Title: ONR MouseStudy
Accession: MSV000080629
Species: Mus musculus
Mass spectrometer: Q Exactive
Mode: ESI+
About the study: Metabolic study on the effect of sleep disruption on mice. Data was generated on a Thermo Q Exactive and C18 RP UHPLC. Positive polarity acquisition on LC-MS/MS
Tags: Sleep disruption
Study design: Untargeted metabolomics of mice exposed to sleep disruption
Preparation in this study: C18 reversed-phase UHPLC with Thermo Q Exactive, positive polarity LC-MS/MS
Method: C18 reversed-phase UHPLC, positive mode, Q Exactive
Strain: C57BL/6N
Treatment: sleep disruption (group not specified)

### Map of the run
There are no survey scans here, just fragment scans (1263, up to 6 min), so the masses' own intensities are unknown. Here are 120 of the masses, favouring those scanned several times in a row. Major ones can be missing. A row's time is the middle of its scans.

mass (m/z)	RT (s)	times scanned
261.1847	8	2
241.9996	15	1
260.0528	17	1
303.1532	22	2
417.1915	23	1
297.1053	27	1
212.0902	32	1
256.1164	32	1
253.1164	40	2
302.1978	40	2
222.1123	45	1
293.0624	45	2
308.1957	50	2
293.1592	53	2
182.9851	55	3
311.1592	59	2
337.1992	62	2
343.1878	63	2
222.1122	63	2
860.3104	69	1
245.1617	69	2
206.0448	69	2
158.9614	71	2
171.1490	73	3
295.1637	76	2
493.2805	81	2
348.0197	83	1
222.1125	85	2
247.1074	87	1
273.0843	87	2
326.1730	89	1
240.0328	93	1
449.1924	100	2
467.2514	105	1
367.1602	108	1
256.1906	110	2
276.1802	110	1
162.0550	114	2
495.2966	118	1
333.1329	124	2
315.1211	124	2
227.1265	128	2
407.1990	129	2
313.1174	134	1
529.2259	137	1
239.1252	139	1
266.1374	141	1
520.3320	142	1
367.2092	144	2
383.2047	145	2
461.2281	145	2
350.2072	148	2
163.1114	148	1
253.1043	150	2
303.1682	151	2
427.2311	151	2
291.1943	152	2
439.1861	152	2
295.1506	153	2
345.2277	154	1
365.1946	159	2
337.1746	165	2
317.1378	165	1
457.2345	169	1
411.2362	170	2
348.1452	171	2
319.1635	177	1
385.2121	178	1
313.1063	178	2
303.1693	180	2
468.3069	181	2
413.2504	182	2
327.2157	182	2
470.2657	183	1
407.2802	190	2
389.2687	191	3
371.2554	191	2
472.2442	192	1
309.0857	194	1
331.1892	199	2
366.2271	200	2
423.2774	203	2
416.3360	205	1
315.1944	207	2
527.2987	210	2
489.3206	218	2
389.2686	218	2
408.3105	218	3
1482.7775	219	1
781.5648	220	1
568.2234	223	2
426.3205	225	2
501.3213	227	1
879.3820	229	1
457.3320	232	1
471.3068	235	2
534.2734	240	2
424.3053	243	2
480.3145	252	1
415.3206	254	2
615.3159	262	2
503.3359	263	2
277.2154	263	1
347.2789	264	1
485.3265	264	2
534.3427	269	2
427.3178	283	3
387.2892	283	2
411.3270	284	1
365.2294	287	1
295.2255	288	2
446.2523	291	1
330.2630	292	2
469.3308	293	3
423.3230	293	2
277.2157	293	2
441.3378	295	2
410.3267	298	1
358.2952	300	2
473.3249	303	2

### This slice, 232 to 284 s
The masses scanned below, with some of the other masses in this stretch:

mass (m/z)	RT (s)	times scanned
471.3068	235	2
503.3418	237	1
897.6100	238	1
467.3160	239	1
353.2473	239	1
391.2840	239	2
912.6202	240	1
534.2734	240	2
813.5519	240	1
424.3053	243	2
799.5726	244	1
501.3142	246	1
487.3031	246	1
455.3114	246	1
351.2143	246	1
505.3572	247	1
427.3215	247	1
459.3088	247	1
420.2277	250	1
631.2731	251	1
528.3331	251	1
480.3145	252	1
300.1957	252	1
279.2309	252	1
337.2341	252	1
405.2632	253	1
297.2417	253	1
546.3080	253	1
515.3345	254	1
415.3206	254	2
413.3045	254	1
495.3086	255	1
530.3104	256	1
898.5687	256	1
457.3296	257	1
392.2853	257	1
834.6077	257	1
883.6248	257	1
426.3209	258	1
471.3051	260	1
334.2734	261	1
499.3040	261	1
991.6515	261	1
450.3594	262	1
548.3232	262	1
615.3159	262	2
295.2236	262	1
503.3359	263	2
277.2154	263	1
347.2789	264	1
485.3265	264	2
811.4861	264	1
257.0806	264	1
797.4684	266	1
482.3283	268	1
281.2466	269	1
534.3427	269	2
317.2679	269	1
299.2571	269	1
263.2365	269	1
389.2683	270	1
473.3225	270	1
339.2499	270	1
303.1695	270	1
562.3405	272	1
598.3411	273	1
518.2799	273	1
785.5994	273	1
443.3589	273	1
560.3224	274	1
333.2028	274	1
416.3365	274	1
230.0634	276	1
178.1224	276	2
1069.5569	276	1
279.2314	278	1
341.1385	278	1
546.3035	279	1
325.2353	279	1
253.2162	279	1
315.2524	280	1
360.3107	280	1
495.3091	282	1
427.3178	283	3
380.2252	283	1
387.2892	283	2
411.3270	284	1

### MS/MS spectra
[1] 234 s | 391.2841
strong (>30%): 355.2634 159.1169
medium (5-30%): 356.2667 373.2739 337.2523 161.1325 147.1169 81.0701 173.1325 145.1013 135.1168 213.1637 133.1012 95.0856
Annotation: [M+H-H2O]+ of C24H40O5; probably cholic acid, CC(CCC(=O)O)C1CCC2C3C(O)CC4CC(O)CCC4(C)C3CC(O)C12C or a near isomer. (p = 0.74). Likely class: Steroids and steroid derivatives.
Peak assignments:
- m/z 373.2739 C24H37O3+
- m/z 355.2634 C24H35O2+
- m/z 337.2523 C24H33O+
- m/z 213.1637 C16H21+
- m/z 173.1325 C13H17+
- m/z 161.1325 C12H17+
- m/z 159.1169 C12H15+
- m/z 147.1169 C11H15+
- m/z 145.1013 C11H13+
- m/z 135.1168 C10H15+
- m/z 133.1012 C10H13+
- m/z 95.0856 C7H11+
- m/z 81.0701 C6H9+
Ranked candidates:
- cholic acid, CC(CCC(=O)O)C1CCC2C3C(O)CC4CC(O)CCC4(C)C3CC(O)C12C as [M+H-H2O]+ 35%
- CC(CCC(=O)O)C1CCC2C3CCC4CC(O)CCC4(C)C34OC4CC12C as [M+H]+ 4%
- 3beta-Hydroxy-11-oxo-5beta-cholan-24-oic Acid, CC(CCC(=O)O)C1CCC2C3CCC4CC(O)CCC4(C)C3C(=O)CC12C as [M+H]+ 4%
- CC(CCC(=O)O)C1CCC2C3C(O)CC4CC(O)CCC4(C)C3C(O)CC12C as [M+H-H2O]+ 4%
- 3alpha,12alpha,15alpha-Trihydroxy-5beta-cholan-24-oic Acid, CC(CCC(=O)O)C1CC(O)C2C3CCC4CC(O)CCC4(C)C3CC(O)C12C as [M+H-H2O]+ 4%
- something else 49%

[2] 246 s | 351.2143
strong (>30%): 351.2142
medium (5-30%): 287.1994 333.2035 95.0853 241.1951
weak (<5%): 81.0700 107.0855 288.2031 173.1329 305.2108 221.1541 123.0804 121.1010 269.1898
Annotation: Best ion formula, uncertain: C20H31O5+. (p = 0.80).
Peak assignments:
- m/z 351.2142 C20H31O5+ (precursor)
- m/z 305.2108 C19H29O3+
- m/z 287.1994 C19H27O2+
- m/z 269.1898 C19H25O+
- m/z 241.1951 C18H25+
- m/z 221.1541 C14H21O2+
- m/z 173.1329 C13H17+
- m/z 123.0804 C8H11O+
- m/z 107.0855 C8H11+
- m/z 95.0853 C7H11+
- m/z 81.0700 C6H9+

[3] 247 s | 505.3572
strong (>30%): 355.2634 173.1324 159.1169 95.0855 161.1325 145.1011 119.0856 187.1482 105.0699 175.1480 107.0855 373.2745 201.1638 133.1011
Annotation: Small ions: 173.1324 C13H17+, 161.1325 C12H17+, 159.1169 C12H15+, 145.1011 C11H13+, 133.1011 C10H13+, 119.0856 C9H11+, 107.0855 C8H11+, 105.0699 C8H9+, 95.0855 C7H11+.

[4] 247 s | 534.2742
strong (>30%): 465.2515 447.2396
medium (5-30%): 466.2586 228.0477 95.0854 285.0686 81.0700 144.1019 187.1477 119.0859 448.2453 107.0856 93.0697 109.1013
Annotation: Small ions: 119.0859 C9H11+, 109.1013 C8H13+, 107.0856 C8H11+, 95.0854 C7H11+, 93.0697 C7H9+, 81.0700 C6H9+.

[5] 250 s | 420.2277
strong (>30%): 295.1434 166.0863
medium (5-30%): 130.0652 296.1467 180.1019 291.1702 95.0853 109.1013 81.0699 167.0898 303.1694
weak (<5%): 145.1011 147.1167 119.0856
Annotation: C25H30N3O3+; most likely C25H29N3O3 as [M+H]+. No structure assigned. (p = 0.79).
Peak assignments:
- m/z 303.1694 C17H23N2O3+
- m/z 295.1434 C18H19N2O2+
- m/z 291.1702 C16H23N2O3+
- m/z 180.1019 C10H14NO2+
- m/z 166.0863 C9H12NO2+
- m/z 147.1167 C11H15+
- m/z 145.1011 C11H13+
- m/z 130.0652 C9H8N+
- m/z 119.0856 C9H11+
- m/z 109.1013 C8H13+
- m/z 95.0853 C7H11+
- m/z 81.0699 C6H9+

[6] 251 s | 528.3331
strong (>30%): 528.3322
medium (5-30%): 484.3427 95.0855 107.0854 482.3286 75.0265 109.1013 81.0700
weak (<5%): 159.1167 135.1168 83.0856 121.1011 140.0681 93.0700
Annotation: C31H46NO6+; most likely C31H45NO6 as [M+H]+. No structure assigned. This scan alone may not settle the call. (p = 0.77).
Peak assignments:
- m/z 528.3322 C31H46NO6+ (precursor)
- m/z 484.3427 C30H46NO4+
- m/z 482.3286 C30H44NO4+
- m/z 159.1167 C12H15+
- m/z 135.1168 C10H15+
- m/z 109.1013 C8H13+
- m/z 107.0854 C8H11+
- m/z 95.0855 C7H11+
- m/z 93.0700 C7H9+
- m/z 83.0856 C6H11+
- m/z 81.0700 C6H9+

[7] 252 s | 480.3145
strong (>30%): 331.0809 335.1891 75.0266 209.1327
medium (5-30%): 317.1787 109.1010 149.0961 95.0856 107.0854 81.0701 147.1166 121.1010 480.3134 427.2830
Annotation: C27H46NO4S+; most likely C27H45NO4S as [M+H]+. No structure assigned. (p = 0.81).
Peak assignments:
- m/z 480.3134 C27H46NO4S+ (precursor)
- m/z 317.1787 C16H29O4S+
- m/z 209.1327 C16H17+
- m/z 149.0961 C10H13O+
- m/z 147.1166 C11H15+
- m/z 109.1010 C8H13+
- m/z 107.0854 C8H11+
- m/z 95.0856 C7H11+
- m/z 81.0701 C6H9+
- m/z 75.0266 C3H7S+
Ranked candidates for C27H45NO4S [M+H]+:
- CSCCNC(=O)CCC(C)C1CCC2C3C(O)CC4CC(O)CCC4(C)C3CC(=O)C12C (in silico) 14%
- CSCCNC(=O)CCC(C)C1CCC2C3C(=O)C(O)C4CC(O)CCC4(C)C3CCC12C (in silico) 3%
- something else 83%

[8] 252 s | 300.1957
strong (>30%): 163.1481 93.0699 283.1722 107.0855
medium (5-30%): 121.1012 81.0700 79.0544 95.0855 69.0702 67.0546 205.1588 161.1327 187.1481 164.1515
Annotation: Best ion formula, uncertain: C19H26NO2+. (p = 0.59).
Peak assignments:
- m/z 205.1588 C14H21O+
- m/z 187.1481 C14H19+
- m/z 163.1481 C12H19+
- m/z 161.1327 C12H17+
- m/z 107.0855 C8H11+
- m/z 95.0855 C7H11+
- m/z 93.0699 C7H9+
- m/z 81.0700 C6H9+
- m/z 79.0544 C6H7+
- m/z 69.0702 C5H9+
- m/z 67.0546 C5H7+

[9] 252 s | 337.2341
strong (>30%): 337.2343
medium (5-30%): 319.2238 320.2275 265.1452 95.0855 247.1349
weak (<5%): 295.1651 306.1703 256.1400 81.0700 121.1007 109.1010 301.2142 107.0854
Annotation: C18H34NaO4+; most likely C18H34O4 as [M+Na]+. No structure assigned. (p = 0.71).
Peak assignments:
- m/z 337.2343 C18H34NaO4+ (precursor)
- m/z 319.2238 C18H32NaO3+
- m/z 109.1010 C8H13+
- m/z 107.0854 C8H11+
- m/z 95.0855 C7H11+
- m/z 81.0700 C6H9+

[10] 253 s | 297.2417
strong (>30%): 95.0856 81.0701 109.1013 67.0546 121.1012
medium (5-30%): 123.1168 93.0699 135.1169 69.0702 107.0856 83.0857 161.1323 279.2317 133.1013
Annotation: Appears at about the same time as scan 9, and the two masses fit one molecule, C18H34O4, as [M+Na]+ there and [M+H-H2O]+ here. Tentatively the lipid FA 18:1;O2 (C18H34O4, [M+H-H2O]+). (p = 0.55).
Peak assignments:
- m/z 279.2317 C18H31O2+
- m/z 161.1323 C12H17+
- m/z 135.1169 C10H15+
- m/z 133.1013 C10H13+
- m/z 123.1168 C9H15+
- m/z 109.1013 C8H13+
- m/z 107.0856 C8H11+
- m/z 95.0856 C7H11+
- m/z 93.0699 C7H9+
- m/z 83.0857 C6H11+
- m/z 81.0701 C6H9+
- m/z 69.0702 C5H9+
- m/z 67.0546 C5H7+

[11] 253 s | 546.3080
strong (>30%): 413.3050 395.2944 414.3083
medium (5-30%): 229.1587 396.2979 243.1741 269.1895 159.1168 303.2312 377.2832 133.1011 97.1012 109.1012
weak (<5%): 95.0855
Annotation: Best ion formula, uncertain: C27H48NO8S+.

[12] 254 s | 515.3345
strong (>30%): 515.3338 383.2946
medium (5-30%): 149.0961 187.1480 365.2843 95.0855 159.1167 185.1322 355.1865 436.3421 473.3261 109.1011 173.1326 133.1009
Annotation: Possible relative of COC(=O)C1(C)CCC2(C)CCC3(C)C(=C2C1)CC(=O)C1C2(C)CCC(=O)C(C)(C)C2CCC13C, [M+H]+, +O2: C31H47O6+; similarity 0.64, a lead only. Formula candidates: C31H47O6+, score 0.31; C29H48NaO6+, score 0.09. Mass differences fit C2H2O to 473.3261, C5H8O4 to 383.2946. Small ions: 173.1326 C13H17+, 159.1167 C12H15+, 133.1009 C10H13+, 109.1011 C8H13+, 95.0855 C7H11+.

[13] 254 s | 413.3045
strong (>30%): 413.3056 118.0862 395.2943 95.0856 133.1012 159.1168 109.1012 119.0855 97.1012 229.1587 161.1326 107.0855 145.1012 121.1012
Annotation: Composition C27H41O3+; not identified further. (p = 0.92). Likely class: Steroids and steroid derivatives.
Peak assignments:
- m/z 413.3056 C27H41O3+ (precursor)
- m/z 395.2943 C27H39O2+
- m/z 229.1587 C16H21O+
- m/z 161.1326 C12H17+
- m/z 159.1168 C12H15+
- m/z 145.1012 C11H13+
- m/z 133.1012 C10H13+
- m/z 119.0855 C9H11+
- m/z 109.1012 C8H13+
- m/z 107.0855 C8H11+
- m/z 97.1012 C7H13+
- m/z 95.0856 C7H11+
Ranked candidates for C27H40O3 [M+H]+:
- Calcipotriol, C=C1C(=CC=C2CCCC3(C)C2CCC3C(C)C=CC(O)C2CC2)CC(O)CC1O 10%
- something else 90%

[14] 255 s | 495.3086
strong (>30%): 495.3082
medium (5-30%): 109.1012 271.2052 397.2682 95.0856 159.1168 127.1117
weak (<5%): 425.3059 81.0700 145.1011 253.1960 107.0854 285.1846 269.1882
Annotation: Best ion formula, uncertain: C29H44NaO5+. (p = 0.74).
Peak assignments:
- m/z 495.3082 C29H44NaO5+ (precursor)
- m/z 425.3059 C28H41O3+
- m/z 285.1846 C19H25O2+
- m/z 271.2052 C19H27O+
- m/z 253.1960 C19H25+
- m/z 159.1168 C12H15+
- m/z 145.1011 C11H13+
- m/z 127.1117 C8H15O+
- m/z 109.1012 C8H13+
- m/z 107.0854 C8H11+
- m/z 95.0856 C7H11+
- m/z 81.0700 C6H9+

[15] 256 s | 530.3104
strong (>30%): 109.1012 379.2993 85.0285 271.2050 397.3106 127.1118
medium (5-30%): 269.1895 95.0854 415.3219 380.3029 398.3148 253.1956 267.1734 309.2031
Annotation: Formula candidates: C30H44NO7+, score 0.55. If C30H44NO7+: assigned ions: 415.3219 C27H43O3+, 397.3106 C27H41O2+, 379.2993 C27H39O+, 271.2050 C19H27O+, 269.1895 C19H25O+, 267.1734 C19H23O+, 253.1956 C19H25+, 127.1118 C8H15O+, 109.1012 C8H13+, 95.0854 C7H11+, 85.0285 C4H5O2+.

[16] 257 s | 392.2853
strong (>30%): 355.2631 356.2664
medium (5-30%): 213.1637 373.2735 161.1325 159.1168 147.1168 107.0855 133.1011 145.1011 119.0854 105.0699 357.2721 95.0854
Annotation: Best ion formula, uncertain: C24H39O4+. The selected precursor is its M+1 isotope peak. (p = 0.74)

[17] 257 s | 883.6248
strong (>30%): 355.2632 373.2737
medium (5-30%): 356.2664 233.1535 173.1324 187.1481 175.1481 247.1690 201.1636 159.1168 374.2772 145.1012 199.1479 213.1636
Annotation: Tentatively the lipid CAR 17:2;O2 (C24H43NO6, [2M+H]+). Another ion of the same compound would help confirm this. (p = 0.76).
Peak assignments:
- m/z 373.2737 C24H37O3+
- m/z 355.2632 C24H35O2+
- m/z 247.1690 C16H23O2+
- m/z 233.1535 C15H21O2+
- m/z 213.1636 C16H21+
- m/z 201.1636 C15H21+
- m/z 199.1479 C15H19+
- m/z 187.1481 C14H19+
- m/z 175.1481 C13H19+
- m/z 173.1324 C13H17+
- m/z 159.1168 C12H15+
- m/z 145.1012 C11H13+

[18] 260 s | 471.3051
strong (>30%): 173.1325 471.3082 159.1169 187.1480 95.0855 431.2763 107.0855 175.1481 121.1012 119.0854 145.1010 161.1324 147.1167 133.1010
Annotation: C27H44NaO5+; most likely C27H44O5 as [M+Na]+. No structure assigned. (p = 0.82). Likely class: Steroids and steroid derivatives. Another ion of the same compound would help confirm this.
Peak assignments:
- m/z 471.3082 C27H44NaO5+ (precursor)
- m/z 187.1480 C14H19+
- m/z 175.1481 C13H19+
- m/z 173.1325 C13H17+
- m/z 161.1324 C12H17+
- m/z 159.1169 C12H15+
- m/z 147.1167 C11H15+
- m/z 145.1010 C11H13+
- m/z 133.1010 C10H13+
- m/z 119.0854 C9H11+
- m/z 107.0855 C8H11+
- m/z 95.0855 C7H11+

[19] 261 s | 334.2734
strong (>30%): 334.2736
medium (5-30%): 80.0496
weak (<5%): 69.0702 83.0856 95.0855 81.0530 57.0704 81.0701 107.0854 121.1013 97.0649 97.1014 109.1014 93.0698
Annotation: [M]+ of C21H36NO2; probably 16-pyridin-1-ium-1-ylhexadecanoic acid, O=C(O)CCCCCCCCCCCCCCC[n+]1ccccc1 or a near isomer. (p = 0.72).
Peak assignments:
- m/z 334.2736 C21H36NO2+ (precursor)
- m/z 95.0855 C7H11+
- m/z 83.0856 C6H11+
- m/z 80.0496 C5H6N+
- m/z 69.0702 C5H9+
- m/z 57.0704 C4H9+

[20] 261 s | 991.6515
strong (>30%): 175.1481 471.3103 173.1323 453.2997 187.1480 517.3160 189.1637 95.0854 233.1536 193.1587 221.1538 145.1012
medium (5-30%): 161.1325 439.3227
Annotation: Small ions: 173.1323 C13H17+, 161.1325 C12H17+, 145.1012 C11H13+, 95.0854 C7H11+.

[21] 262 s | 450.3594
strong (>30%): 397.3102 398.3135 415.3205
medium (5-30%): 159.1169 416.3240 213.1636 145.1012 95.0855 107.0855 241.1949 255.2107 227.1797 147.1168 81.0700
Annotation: C27H48NO4+; most likely C27H44O4 as [M+NH4]+. No structure assigned. (p = 0.90).
Peak assignments:
- m/z 415.3205 C27H43O3+
- m/z 397.3102 C27H41O2+
- m/z 241.1949 C18H25+
- m/z 227.1797 C17H23+
- m/z 213.1636 C16H21+
- m/z 159.1169 C12H15+
- m/z 147.1168 C11H15+
- m/z 145.1012 C11H13+
- m/z 107.0855 C8H11+
- m/z 95.0855 C7H11+
- m/z 81.0700 C6H9+
Ranked candidates for C27H44O4 [M+NH4]+:
- 3beta,7alpha-Dihydroxy-5-cholestenoate, CC(CCCC(C)C1CCC2C3C(O)C=C4CC(O)CCC4(C)C3CCC12C)C(=O)O 17%
- CC(CCCC(C)C1CCC2C3=CCC4CC(O)CCC4(C)C3CC(O)C21C)C(=O)O (in silico) 3%
- something else 80%

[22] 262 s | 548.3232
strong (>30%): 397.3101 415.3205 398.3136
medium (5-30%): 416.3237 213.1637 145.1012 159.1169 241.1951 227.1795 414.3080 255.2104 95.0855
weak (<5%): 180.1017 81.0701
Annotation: C27H50NO8S+; most likely C27H46O8S as [M+NH4]+. No structure assigned.

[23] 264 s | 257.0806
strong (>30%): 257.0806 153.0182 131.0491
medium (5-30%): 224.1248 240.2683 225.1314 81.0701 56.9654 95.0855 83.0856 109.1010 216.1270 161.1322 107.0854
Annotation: [M+H]+ of C15H12O4; a weak lead is Pinocembrin, O=C1CC(c2ccccc2)Oc2cc(O)cc(O)c21 or something close to it.

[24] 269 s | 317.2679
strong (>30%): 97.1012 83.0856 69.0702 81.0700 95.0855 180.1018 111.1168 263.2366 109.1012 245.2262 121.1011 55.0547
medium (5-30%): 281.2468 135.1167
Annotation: [M+H]+ of C18H36O4; probably 9,10-Dihydroxystearic acid, CCCCCCCCC(O)C(O)CCCCCCCC(=O)O or a near isomer. (p = 0.83).
Peak assignments:
- m/z 281.2468 C18H33O2+
- m/z 263.2366 C18H31O+
- m/z 245.2262 C18H29+
- m/z 135.1167 C10H15+
- m/z 111.1168 C8H15+
- m/z 109.1012 C8H13+
- m/z 97.1012 C7H13+
- m/z 95.0855 C7H11+
- m/z 83.0856 C6H11+
- m/z 81.0700 C6H9+
- m/z 69.0702 C5H9+
- m/z 55.0547 C4H7+

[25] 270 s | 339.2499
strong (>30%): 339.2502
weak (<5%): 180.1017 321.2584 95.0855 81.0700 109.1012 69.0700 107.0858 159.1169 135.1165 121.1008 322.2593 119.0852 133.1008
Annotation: Elutes with scan 24, and together they fit one molecule, C18H36O4, as [M+H]+ there and [M+Na]+ here. That would make the ion C18H36NaO4+.
Peak assignments:
- m/z 339.2502 C18H36NaO4+ (precursor)
- m/z 159.1169 C12H15+
- m/z 135.1165 C10H15+
- m/z 133.1008 C10H13+
- m/z 119.0852 C9H11+
- m/z 109.1012 C8H13+
- m/z 107.0858 C8H11+
- m/z 95.0855 C7H11+
- m/z 81.0700 C6H9+
- m/z 69.0700 C5H9+

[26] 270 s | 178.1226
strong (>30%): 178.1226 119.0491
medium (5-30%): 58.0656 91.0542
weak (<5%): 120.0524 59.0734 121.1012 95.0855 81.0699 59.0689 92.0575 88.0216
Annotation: Composition C11H16NO+; not identified further. (p = 1.00). Likely class: Benzene and substituted derivatives.
Peak assignments:
- m/z 178.1226 C11H16NO+ (precursor)
- m/z 119.0491 C8H7O+
- m/z 91.0542 C7H7+
- m/z 58.0656 C3H8N+
Ranked candidates for C11H16NO [M]+:
- (3-formylphenyl)methyl-trimethylazanium, C[N+](C)(C)Cc1cccc(C=O)c1 34%
- (2-formylphenyl)methyl-trimethylazanium, C[N+](C)(C)Cc1ccccc1C=O 27%
- trimethyl(phenacyl)azanium, C[N+](C)(C)CC(=O)c1ccccc1 16%
- (4-formylphenyl)methyl-trimethylazanium, C[N+](C)(C)Cc1ccc(C=O)cc1 4%
- something else 19%

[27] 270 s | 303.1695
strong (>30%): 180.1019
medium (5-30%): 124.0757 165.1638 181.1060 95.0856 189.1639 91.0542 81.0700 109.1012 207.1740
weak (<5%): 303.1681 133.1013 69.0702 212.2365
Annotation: Best ion formula, uncertain: C17H23N2O3+. (p = 0.53).
Peak assignments:
- m/z 303.1681 C17H23N2O3+ (precursor)
- m/z 207.1740 C14H23O+
- m/z 189.1639 C14H21+
- m/z 180.1019 C10H14NO2+
- m/z 133.1013 C10H13+
- m/z 124.0757 C7H10NO+
- m/z 109.1012 C8H13+
- m/z 95.0856 C7H11+
- m/z 91.0542 C7H7+
- m/z 81.0700 C6H9+

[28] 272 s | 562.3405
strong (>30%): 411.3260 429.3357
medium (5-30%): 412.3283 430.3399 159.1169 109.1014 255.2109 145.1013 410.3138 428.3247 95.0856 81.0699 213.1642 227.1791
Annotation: C28H52NO8S+; most likely C28H48O8S as [M+NH4]+. No structure assigned.

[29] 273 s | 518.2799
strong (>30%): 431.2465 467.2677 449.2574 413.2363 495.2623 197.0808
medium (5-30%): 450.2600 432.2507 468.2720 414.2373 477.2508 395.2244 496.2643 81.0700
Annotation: Small ions: 81.0700 C6H9+.

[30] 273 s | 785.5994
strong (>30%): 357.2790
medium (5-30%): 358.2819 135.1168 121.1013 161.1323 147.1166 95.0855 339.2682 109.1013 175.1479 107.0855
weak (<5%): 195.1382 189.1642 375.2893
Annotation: Small ions: 161.1323 C12H17+, 147.1166 C11H15+, 135.1168 C10H15+, 109.1013 C8H13+, 107.0855 C8H11+, 95.0855 C7H11+.

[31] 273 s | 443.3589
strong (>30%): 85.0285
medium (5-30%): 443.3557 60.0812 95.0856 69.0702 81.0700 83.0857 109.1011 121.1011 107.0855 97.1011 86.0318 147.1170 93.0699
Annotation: Formula candidates: C23H47N4O4+, score 0.25. Small ions: 147.1170 C11H15+, 109.1011 C8H13+, 107.0855 C8H11+, 97.1011 C7H13+, 95.0856 C7H11+, 93.0699 C7H9+, 85.0285 C4H5O2+, 83.0857 C6H11+, 81.0700 C6H9+, 69.0702 C5H9+, 60.0812 C3H10N+. Commonly read as 85.0285 (the acylcarnitine marker), though other structures fit.

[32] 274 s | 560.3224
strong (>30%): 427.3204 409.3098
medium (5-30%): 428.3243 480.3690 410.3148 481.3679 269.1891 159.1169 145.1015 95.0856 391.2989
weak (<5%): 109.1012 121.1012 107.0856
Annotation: Composition C28H50NO8S+; not identified further.

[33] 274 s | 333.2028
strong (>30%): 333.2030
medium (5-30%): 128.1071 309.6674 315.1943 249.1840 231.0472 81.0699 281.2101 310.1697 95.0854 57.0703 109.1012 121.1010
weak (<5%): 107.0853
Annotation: Best ion formula, uncertain: C18H30NaO4+. This scan alone may not settle the call. (p = 0.79).
Peak assignments:
- m/z 333.2030 C18H30NaO4+ (precursor)
- m/z 315.1943 C18H28NaO3+
- m/z 109.1012 C8H13+
- m/z 107.0853 C8H11+
- m/z 95.0854 C7H11+
- m/z 81.0699 C6H9+
- m/z 57.0703 C4H9+

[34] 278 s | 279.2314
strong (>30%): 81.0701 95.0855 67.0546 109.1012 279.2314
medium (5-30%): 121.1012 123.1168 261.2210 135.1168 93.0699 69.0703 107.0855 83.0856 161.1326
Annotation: Composition C18H31O2+; not identified further. (p = 1.00). Likely class: Fatty Acyls.
Peak assignments:
- m/z 279.2314 C18H31O2+ (precursor)
- m/z 261.2210 C18H29O+
- m/z 161.1326 C12H17+
- m/z 135.1168 C10H15+
- m/z 123.1168 C9H15+
- m/z 109.1012 C8H13+
- m/z 107.0855 C8H11+
- m/z 95.0855 C7H11+
- m/z 93.0699 C7H9+
- m/z 83.0856 C6H11+
- m/z 81.0701 C6H9+
- m/z 69.0703 C5H9+
- m/z 67.0546 C5H7+

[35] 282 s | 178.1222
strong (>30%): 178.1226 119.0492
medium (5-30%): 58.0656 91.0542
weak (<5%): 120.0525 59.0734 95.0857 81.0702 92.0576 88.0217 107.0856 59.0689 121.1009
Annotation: Composition C11H16NO+; not identified further. (p = 1.00). Likely class: Benzene and substituted derivatives.
Peak assignments:
- m/z 178.1226 C11H16NO+ (precursor)
- m/z 119.0492 C8H7O+
- m/z 91.0542 C7H7+
- m/z 58.0656 C3H8N+
Ranked candidates for C11H16NO [M]+:
- (3-formylphenyl)methyl-trimethylazanium, C[N+](C)(C)Cc1cccc(C=O)c1 34%
- (2-formylphenyl)methyl-trimethylazanium, C[N+](C)(C)Cc1ccccc1C=O 27%
- trimethyl(phenacyl)azanium, C[N+](C)(C)CC(=O)c1ccccc1 16%
- (4-formylphenyl)methyl-trimethylazanium, C[N+](C)(C)Cc1ccc(C=O)cc1 4%
- something else 19%

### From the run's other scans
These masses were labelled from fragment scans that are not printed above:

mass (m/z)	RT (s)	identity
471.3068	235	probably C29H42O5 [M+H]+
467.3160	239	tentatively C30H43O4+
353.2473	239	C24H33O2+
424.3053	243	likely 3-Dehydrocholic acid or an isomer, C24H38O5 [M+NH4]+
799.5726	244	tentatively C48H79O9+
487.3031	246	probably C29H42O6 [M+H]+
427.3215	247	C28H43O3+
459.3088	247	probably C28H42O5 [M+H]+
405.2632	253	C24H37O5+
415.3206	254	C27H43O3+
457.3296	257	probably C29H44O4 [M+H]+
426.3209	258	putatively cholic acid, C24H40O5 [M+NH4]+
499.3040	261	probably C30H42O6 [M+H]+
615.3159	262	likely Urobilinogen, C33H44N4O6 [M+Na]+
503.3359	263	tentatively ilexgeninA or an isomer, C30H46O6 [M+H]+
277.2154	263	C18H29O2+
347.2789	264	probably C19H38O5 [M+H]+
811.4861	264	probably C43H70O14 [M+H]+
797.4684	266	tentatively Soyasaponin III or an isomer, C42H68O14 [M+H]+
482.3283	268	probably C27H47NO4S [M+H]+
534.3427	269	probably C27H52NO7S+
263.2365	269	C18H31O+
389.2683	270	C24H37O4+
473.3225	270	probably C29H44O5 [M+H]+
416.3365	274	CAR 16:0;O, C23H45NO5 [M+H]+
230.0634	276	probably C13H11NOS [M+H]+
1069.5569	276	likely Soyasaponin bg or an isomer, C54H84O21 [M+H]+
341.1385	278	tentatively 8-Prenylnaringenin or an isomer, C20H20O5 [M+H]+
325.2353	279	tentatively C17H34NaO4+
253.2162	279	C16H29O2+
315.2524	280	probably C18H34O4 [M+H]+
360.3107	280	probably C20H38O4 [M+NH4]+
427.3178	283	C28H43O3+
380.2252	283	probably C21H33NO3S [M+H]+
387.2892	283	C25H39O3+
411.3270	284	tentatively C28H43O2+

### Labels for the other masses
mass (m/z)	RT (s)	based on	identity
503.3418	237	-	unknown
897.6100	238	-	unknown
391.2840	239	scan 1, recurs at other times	likely cholic acid or an isomer, C24H40O5 [M+H-H2O]+ (perhaps background, or a peak's tail)
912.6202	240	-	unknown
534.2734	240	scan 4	unknown
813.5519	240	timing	probably [2M+H]+ of the molecule that gives 424.3053 (likely 3-Dehydrocholic acid or an isomer)
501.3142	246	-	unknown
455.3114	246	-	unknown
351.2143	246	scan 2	tentatively C20H31O5+
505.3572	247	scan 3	unknown
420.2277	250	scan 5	probably C25H29N3O3 [M+H]+
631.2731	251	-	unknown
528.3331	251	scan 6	probably C31H45NO6 [M+H]+
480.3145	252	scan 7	probably C27H45NO4S [M+H]+
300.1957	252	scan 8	tentatively C19H26NO2+
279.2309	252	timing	probably [M+H-2H2O]+ of the molecule that gives 297.2417 (tentatively FA 18:1;O2)
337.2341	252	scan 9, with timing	probably [M+Na]+ of the molecule that gives 297.2417 (tentatively FA 18:1;O2)
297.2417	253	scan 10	tentatively FA 18:1;O2, C18H34O4 [M+H-H2O]+
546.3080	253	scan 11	tentatively C27H48NO8S+
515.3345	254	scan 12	unknown
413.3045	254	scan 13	C27H41O3+
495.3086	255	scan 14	tentatively C29H44NaO5+
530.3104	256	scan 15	unknown
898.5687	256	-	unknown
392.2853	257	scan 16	perhaps an isotope peak of C24H39O4+
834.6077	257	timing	probably [2M+NH4]+ of the molecule that gives 426.3209 (putatively cholic acid)
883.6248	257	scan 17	tentatively CAR 17:2;O2, C24H43NO6 [2M+H]+
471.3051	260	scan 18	probably C27H44O5 [M+Na]+
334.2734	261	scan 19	likely 16-pyridin-1-ium-1-ylhexadecanoic acid or an isomer, C21H36NO2 [M]+
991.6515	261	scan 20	unknown
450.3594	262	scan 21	probably C27H44O4 [M+NH4]+
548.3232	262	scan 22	probably C27H46O8S [M+NH4]+
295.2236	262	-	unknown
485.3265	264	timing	probably [M+H-H2O]+ of the molecule that gives 503.3359 (tentatively ilexgeninA or an isomer)
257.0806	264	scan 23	tentatively Pinocembrin or an isomer, C15H12O4 [M+H]+
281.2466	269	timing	probably [M+H-2H2O]+ of the molecule that gives 317.2679 (likely 9,10-Dihydroxystearic acid or an isomer)
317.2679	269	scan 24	likely 9,10-Dihydroxystearic acid or an isomer, C18H36O4 [M+H]+
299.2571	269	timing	probably [M+H-H2O]+ of the molecule that gives 317.2679 (likely 9,10-Dihydroxystearic acid or an isomer)
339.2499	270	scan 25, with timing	probably [M+Na]+ of the molecule that gives 317.2679 (likely 9,10-Dihydroxystearic acid or an isomer)
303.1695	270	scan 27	tentatively C17H23N2O3+
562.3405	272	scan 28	probably C28H48O8S [M+NH4]+
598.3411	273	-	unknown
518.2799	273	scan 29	unknown
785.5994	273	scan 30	unknown
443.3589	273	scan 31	unknown
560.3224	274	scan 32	probably C28H50NO8S+
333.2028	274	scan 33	tentatively C18H30NaO4+
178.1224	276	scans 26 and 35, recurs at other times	C11H16NO+ (perhaps background, or a peak's tail)
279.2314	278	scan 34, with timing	probably [M+H-2H2O]+ of the molecule that gives 315.2524 (C18H34O4)
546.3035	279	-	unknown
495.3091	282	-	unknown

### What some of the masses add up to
- At 243 s, 2 masses probably come from one molecule, likely 3-Dehydrocholic acid or an isomer (C24H38O5): 424.3053 [M+NH4]+ and 813.5519 [2M+H]+.
- At 253 s, 3 masses probably come from one molecule, tentatively FA 18:1;O2 (C18H34O4): 297.2417 [M+H-H2O]+, 337.2341 [M+Na]+ and 279.2309 [M+H-2H2O]+.
- At 258 s, 2 masses probably come from one molecule, putatively cholic acid (C24H40O5): 426.3209 [M+NH4]+ and 834.6077 [2M+NH4]+.
- At 263 s, 2 masses probably come from one molecule, tentatively ilexgeninA or an isomer (C30H46O6): 503.3359 [M+H]+ and 485.3265 [M+H-H2O]+.
- At 269 s, 4 masses probably come from one molecule, likely 9,10-Dihydroxystearic acid or an isomer (C18H36O4): 317.2679 [M+H]+, 339.2499 [M+Na]+, 299.2571 [M+H-H2O]+ and 281.2466 [M+H-2H2O]+.
- At 280 s, 2 masses probably come from one molecule, C18H34O4: 315.2524 [M+H]+ and 279.2314 [M+H-2H2O]+.